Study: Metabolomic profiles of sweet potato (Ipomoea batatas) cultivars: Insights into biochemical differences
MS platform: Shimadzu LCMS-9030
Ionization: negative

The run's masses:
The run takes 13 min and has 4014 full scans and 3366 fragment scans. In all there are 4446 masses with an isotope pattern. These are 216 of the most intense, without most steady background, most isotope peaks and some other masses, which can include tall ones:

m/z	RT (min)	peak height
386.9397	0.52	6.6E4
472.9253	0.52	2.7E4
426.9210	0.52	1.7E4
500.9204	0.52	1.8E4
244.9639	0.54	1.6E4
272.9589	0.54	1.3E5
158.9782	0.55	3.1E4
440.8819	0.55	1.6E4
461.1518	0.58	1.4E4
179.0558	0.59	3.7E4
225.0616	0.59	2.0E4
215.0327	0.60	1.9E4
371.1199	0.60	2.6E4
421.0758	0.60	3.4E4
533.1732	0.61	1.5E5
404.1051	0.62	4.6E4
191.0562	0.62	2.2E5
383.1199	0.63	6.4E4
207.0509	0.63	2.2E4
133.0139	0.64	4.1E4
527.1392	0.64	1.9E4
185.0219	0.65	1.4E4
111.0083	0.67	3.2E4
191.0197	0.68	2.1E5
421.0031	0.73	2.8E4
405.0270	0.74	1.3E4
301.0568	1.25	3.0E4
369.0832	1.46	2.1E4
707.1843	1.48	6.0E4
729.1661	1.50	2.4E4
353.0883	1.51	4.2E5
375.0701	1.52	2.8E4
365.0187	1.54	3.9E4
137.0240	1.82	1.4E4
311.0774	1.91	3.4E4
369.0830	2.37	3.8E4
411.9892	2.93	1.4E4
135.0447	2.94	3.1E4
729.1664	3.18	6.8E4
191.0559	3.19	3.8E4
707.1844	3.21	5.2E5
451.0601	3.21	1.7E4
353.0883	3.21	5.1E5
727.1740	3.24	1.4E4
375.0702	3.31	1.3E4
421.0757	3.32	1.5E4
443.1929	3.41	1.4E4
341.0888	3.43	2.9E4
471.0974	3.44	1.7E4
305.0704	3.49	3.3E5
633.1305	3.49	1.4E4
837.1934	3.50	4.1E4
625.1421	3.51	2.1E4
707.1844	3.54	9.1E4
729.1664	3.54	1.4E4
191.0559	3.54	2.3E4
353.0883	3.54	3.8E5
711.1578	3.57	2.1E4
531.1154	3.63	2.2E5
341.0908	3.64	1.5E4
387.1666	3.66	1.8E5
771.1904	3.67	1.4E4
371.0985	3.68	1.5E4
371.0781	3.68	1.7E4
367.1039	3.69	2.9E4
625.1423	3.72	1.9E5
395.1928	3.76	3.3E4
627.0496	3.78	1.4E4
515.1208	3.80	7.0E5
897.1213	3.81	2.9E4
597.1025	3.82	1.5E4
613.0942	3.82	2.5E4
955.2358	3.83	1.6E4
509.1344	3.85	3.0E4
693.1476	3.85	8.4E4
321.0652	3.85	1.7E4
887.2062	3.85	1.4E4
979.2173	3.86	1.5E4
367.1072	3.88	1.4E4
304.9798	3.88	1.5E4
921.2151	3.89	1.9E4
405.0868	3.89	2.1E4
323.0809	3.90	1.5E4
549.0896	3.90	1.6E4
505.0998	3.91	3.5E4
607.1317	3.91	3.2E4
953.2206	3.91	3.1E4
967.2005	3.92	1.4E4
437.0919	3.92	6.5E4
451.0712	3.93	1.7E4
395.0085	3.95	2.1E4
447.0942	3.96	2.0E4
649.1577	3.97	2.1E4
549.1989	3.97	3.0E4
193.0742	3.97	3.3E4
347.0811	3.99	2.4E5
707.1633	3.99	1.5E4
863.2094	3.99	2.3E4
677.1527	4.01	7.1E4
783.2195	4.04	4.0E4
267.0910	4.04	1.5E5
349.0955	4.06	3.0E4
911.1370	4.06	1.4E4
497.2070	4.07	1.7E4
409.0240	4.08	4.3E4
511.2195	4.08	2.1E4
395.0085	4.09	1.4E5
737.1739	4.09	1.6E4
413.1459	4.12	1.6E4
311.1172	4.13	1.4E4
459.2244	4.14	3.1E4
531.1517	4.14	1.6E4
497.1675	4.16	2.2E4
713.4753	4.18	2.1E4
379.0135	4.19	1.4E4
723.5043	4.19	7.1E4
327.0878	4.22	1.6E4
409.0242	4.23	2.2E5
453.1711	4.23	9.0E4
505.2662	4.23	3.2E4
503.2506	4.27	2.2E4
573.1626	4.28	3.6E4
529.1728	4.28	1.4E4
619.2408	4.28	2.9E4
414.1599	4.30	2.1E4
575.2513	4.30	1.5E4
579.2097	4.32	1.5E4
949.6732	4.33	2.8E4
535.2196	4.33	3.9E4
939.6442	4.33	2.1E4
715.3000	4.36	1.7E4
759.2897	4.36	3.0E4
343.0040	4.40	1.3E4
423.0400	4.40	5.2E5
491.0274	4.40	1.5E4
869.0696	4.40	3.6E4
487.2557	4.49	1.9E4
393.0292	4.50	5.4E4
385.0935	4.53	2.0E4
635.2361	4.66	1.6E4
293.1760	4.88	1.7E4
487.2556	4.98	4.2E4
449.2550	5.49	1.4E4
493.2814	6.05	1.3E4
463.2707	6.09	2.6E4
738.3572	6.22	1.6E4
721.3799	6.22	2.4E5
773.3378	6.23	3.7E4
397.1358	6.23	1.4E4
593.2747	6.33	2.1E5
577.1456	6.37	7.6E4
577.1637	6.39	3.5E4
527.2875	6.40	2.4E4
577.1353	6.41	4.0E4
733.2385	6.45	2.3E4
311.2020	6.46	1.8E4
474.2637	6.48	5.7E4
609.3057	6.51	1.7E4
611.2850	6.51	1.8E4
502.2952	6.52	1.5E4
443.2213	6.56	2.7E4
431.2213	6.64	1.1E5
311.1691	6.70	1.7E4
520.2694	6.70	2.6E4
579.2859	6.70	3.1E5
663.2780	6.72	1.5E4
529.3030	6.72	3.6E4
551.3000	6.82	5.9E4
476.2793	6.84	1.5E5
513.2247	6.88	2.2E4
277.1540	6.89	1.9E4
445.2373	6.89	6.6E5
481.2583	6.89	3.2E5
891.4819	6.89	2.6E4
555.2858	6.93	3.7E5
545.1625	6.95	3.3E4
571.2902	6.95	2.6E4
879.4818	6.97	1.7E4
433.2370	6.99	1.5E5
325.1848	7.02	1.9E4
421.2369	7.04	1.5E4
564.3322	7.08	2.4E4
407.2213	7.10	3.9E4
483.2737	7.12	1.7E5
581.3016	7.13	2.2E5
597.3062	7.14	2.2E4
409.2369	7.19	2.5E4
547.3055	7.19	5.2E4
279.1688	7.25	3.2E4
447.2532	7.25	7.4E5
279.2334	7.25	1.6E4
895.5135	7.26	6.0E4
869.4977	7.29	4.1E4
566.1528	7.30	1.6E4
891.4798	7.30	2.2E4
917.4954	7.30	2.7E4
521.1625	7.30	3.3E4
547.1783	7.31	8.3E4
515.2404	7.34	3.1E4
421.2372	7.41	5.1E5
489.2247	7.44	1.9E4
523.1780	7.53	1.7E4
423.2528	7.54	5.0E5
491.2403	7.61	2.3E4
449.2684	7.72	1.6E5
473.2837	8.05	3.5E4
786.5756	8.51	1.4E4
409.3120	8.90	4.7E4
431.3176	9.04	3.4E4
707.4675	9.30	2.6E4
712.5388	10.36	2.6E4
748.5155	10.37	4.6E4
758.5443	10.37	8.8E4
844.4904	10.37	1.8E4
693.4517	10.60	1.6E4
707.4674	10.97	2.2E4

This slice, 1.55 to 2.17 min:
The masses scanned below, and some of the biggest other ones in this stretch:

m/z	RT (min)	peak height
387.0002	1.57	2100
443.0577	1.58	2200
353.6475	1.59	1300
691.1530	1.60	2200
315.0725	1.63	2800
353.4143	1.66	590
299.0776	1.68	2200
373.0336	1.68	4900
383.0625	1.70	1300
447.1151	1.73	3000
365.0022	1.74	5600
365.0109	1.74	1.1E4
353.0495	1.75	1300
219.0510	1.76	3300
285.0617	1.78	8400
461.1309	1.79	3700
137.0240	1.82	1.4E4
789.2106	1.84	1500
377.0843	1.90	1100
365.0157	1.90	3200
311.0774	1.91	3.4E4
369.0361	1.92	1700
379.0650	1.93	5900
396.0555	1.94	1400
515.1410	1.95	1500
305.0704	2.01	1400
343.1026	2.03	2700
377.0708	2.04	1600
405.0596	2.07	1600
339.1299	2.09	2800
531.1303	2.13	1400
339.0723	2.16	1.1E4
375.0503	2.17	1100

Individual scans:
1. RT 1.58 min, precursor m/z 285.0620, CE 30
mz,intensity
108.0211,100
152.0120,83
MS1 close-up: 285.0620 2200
[M-H]- of C12H14O8; a weak lead is O=C(O)c1cc(OC2OCC(O)C(O)C2O)ccc1O or something close to it. A better scan would help confirm this. Estimated probability 0.52.
Assigned peaks:
  108.0211: C6H4O2-•
  152.0120: C7H4O4-•
Structure candidates for C12H14O8 [M-H]-, most likely first:
  0.36 O=C(O)c1cc(OC2OCC(O)C(O)C2O)ccc1O
  0.03 2,3-dihydroxybenzoic acid, O=C(O)c1cccc(OC2OCC(O)C(O)C2O)c1O
  0.61 something else

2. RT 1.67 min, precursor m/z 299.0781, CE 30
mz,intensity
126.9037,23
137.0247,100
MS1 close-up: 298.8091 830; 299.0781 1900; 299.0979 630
Ion C13H15O8-, likely [M-H]- of C13H16O8; structure open. A better scan would help confirm this. Estimated probability 0.84.
Assigned peaks:
  137.0247: C7H5O3-

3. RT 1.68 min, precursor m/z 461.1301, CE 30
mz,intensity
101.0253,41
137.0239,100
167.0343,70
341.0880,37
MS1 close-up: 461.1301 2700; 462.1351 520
Ion C19H25O13-, likely [M-H]- of C19H26O13; structure open. Estimated probability 0.79.
Assigned peaks:
  137.0239: C7H5O3-
  167.0343: C8H7O4-
  341.0880: C15H17O9-
Structure candidates for C19H26O13 [M-H]-, most likely first:
  0.25 O=C(OCC1OC(OC2(CO)OC(CO)C(O)C2O)C(O)C(O)C1O)c1ccc(O)cc1
  0.05 O=C(OCC1OC(CO)(OC2OC(CO)C(O)C(O)C2O)C(O)C1O)c1ccc(O)cc1
  0.04 O=C(OC1C(CO)OC(CO)(OC2OC(CO)C(O)C(O)C2O)C1O)c1ccc(O)cc1
  0.03 O=C(OC1C(O)C(CO)OC(OC2OC(CO)C(O)C(O)C2O)C1O)c1ccc(O)cc1
  0.63 something else

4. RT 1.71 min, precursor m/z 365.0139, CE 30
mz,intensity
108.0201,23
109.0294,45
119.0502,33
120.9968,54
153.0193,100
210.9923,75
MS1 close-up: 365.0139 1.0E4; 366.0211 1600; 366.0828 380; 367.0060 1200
By mass alone: 109.0294 C6H5O2-, 108.0201 C4H2N3O-. No confident formula. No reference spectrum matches.

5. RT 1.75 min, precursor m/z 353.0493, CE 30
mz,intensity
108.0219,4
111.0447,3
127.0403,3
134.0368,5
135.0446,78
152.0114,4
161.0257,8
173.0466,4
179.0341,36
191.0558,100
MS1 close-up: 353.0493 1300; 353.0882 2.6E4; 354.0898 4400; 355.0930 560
[M-H+HCOONa]- of C12H14O8; a weak lead is O=C(O)c1cc(OC2OCC(O)C(O)C2O)ccc1O or something close to it. This ion alone may not settle the call. Estimated probability 0.52. The spectrum may be mixed.
Assigned peaks:
  135.0446: C8H7O2-
  179.0341: C9H7O4-
  191.0558: C7H11O6-

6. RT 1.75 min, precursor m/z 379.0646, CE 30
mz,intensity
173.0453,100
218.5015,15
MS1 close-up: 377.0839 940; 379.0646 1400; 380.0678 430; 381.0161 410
Tentative composition C15H16NaO10-. This ion alone may not settle the call. Estimated probability 0.69.
Assigned peaks:
  173.0453: C7H9O5-

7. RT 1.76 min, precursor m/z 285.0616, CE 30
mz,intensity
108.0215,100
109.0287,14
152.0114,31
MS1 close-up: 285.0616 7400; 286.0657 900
[M-H]- of C12H14O8; a weak lead is O=C(O)c1cc(OC2OCC(O)C(O)C2O)ccc1O or something close to it. Estimated probability 0.52.
Assigned peaks:
  108.0215: C6H4O2-•
  109.0287: C6H5O2-
  152.0114: C7H4O4-•
Structure candidates for C12H14O8 [M-H]-, most likely first:
  0.41 O=C(O)c1cc(OC2OCC(O)C(O)C2O)ccc1O
  0.04 2,3-dihydroxybenzoic acid, O=C(O)c1cccc(OC2OCC(O)C(O)C2O)c1O
  0.55 something else

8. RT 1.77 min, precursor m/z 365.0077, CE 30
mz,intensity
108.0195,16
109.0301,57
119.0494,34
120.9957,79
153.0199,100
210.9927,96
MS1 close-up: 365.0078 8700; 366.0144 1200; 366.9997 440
By mass alone: 109.0301 C6H5O2-, 108.0195 C4H2N3O-. No confident formula. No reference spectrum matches.

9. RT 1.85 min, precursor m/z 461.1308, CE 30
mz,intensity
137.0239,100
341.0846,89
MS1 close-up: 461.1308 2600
Ion C19H25O13-, likely [M-H]- of C19H26O13; structure open. Estimated probability 0.77.
Assigned peaks:
  137.0239: C7H5O3-

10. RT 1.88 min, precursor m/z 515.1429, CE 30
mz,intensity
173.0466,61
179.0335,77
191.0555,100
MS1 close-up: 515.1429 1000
The ion is C22H27O14-. A better scan would help confirm this.

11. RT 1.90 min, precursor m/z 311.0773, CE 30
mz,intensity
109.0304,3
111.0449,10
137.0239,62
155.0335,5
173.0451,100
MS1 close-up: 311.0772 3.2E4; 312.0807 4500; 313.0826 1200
The ion is C14H15O8-. Estimated probability 1.00.
Assigned peaks:
  111.0449: C6H7O2-
  137.0239: C7H5O3-
  173.0451: C7H9O5-

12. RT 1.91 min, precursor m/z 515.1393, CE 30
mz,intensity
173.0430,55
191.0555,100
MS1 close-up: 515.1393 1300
[M-H]- of C22H28O14; a weak lead is O=C(C=Cc1ccc(OC2OC(CO)C(O)C(O)C2O)c(O)c1)OC1CC(O)(C(=O)O)CC(O)C1O or something close to it. Estimated probability 0.51.
Assigned peaks:
  191.0555: C7H11O6-
Structure candidates for C22H28O14 [M-H]-, most likely first:
  0.16 O=C(C=Cc1ccc(OC2OC(CO)C(O)C(O)C2O)c(O)c1)OC1CC(O)(C(=O)O)CC(O)C1O
  0.06 4-O-(4-O-glucopyranosylcaffeoyl)quinic acid, O=C(C=Cc1ccc(OC2OC(CO)C(O)C(O)C2O)c(O)c1)OC1C(O)CC(O)(C(=O)O)CC1O
  0.78 something else

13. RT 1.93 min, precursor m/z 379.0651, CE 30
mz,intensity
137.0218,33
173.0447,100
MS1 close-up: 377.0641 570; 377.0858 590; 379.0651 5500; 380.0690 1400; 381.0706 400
Ion C15H16NaO10-, likely [M-H+HCOONa]- of C14H16O8; structure open. This ion alone may not settle the call. Estimated probability 0.93.
Assigned peaks:
  137.0218: C5H6NaO3-
  173.0447: C7H9O5-

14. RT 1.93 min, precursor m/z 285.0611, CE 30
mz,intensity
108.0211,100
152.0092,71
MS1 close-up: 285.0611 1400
[M-H]- of C12H14O8; a weak lead is O=C(O)c1cc(OC2OCC(O)C(O)C2O)ccc1O or something close to it. A better scan would help confirm this. Estimated probability 0.52.
Assigned peaks:
  108.0211: C6H4O2-•
Structure candidates for C12H14O8 [M-H]-, most likely first:
  0.36 O=C(O)c1cc(OC2OCC(O)C(O)C2O)ccc1O
  0.03 2,3-dihydroxybenzoic acid, O=C(O)c1cccc(OC2OCC(O)C(O)C2O)c1O
  0.61 something else

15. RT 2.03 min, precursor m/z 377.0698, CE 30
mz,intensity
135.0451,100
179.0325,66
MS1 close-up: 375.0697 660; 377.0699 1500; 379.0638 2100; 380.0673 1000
Tentative composition C18H15O9-. The selected precursor is its M+2 isotope peak. Estimated probability 0.57.

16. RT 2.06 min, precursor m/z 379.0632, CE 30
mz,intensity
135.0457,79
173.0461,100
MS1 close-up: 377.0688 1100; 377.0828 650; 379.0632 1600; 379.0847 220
Tentative composition C15H16NaO10-. This ion alone may not settle the call. Estimated probability 0.70.
Assigned peaks:
  135.0457: C8H7O2-
  173.0461: C7H9O5-

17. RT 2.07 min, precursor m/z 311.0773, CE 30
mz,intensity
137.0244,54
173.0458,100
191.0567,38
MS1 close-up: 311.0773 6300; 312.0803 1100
Appears at about the same time as scan 13, and the two masses fit one molecule, C14H16O8, as [M-H+HCOONa]- there and [M-H]- here. The ion is then C14H15O8-.
Assigned peaks:
  137.0244: C7H5O3-
  173.0458: C7H9O5-
  191.0567: C7H11O6-

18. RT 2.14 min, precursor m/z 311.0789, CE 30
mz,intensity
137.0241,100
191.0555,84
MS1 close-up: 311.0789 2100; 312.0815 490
This mass peaks at the same time as that of scan 13, and the two masses fit one molecule, C14H16O8, as [M-H+HCOONa]- there and [M-H]- here. The ion is then C14H15O8-.
Assigned peaks:
  137.0241: C7H5O3-
  191.0555: C7H11O6-
Structure candidates for C14H16O8 [M-H]-, most likely first:
  0.37 O=C(OC1CC(O)(C(=O)O)CC(O)C1O)c1ccc(O)cc1
  0.04 O=C(C=Cc1ccco1)OC1(C(=O)O)CC(O)C(O)C(O)C1
  0.59 something else

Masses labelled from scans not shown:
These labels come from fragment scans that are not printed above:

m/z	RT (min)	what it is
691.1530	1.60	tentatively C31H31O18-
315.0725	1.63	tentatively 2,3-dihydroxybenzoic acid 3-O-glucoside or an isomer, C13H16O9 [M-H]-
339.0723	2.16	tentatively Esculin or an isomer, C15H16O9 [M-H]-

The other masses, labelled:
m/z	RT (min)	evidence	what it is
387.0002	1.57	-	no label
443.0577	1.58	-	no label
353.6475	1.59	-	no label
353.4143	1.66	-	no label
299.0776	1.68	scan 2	probably C13H16O8 [M-H]-
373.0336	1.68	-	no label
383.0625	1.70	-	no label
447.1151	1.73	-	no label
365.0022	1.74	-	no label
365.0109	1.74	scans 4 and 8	no label
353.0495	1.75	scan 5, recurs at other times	tentatively O=C(O)c1cc(OC2OCC(O)C(O)C2O)ccc1O or an isomer, C12H14O8 [M-H+HCOONa]- (the spectrum may be mixed) (perhaps background, or a peak's tail)
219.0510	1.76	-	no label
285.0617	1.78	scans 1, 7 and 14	tentatively O=C(O)c1cc(OC2OCC(O)C(O)C2O)ccc1O or an isomer, C12H14O8 [M-H]-
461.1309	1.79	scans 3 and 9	probably C19H26O13 [M-H]-
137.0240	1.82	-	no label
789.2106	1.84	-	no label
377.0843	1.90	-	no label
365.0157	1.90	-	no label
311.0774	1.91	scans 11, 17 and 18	probably C14H16O8 [M-H]-
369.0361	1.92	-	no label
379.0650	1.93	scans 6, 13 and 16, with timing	probably [M-H+HCOONa]- of the molecule that gives 311.0774 (C14H16O8)
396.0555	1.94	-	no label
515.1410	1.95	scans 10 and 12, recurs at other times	tentatively O=C(C=Cc1ccc(OC2OC(CO)C(O)C(O)C2O)c(O)c1)OC1CC(O)(C(=O)O)CC(O)C1O or an isomer, C22H28O14 [M-H]- (perhaps background, or a peak's tail)
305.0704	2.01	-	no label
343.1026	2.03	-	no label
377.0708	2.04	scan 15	perhaps an isotope peak of C18H15O9-
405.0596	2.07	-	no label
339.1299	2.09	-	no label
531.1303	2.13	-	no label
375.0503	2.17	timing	probably [M+Cl]- of the molecule that gives 339.0723 (tentatively Esculin or an isomer)

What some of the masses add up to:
- At 1.91 min, 2 masses probably come from one molecule, C14H16O8: 311.0774 [M-H]- and 379.0650 [M-H+HCOONa]-.
- At 2.16 min, 2 masses probably come from one molecule, tentatively Esculin or an isomer (C15H16O9): 339.0723 [M-H]- and 375.0503 [M+Cl]-.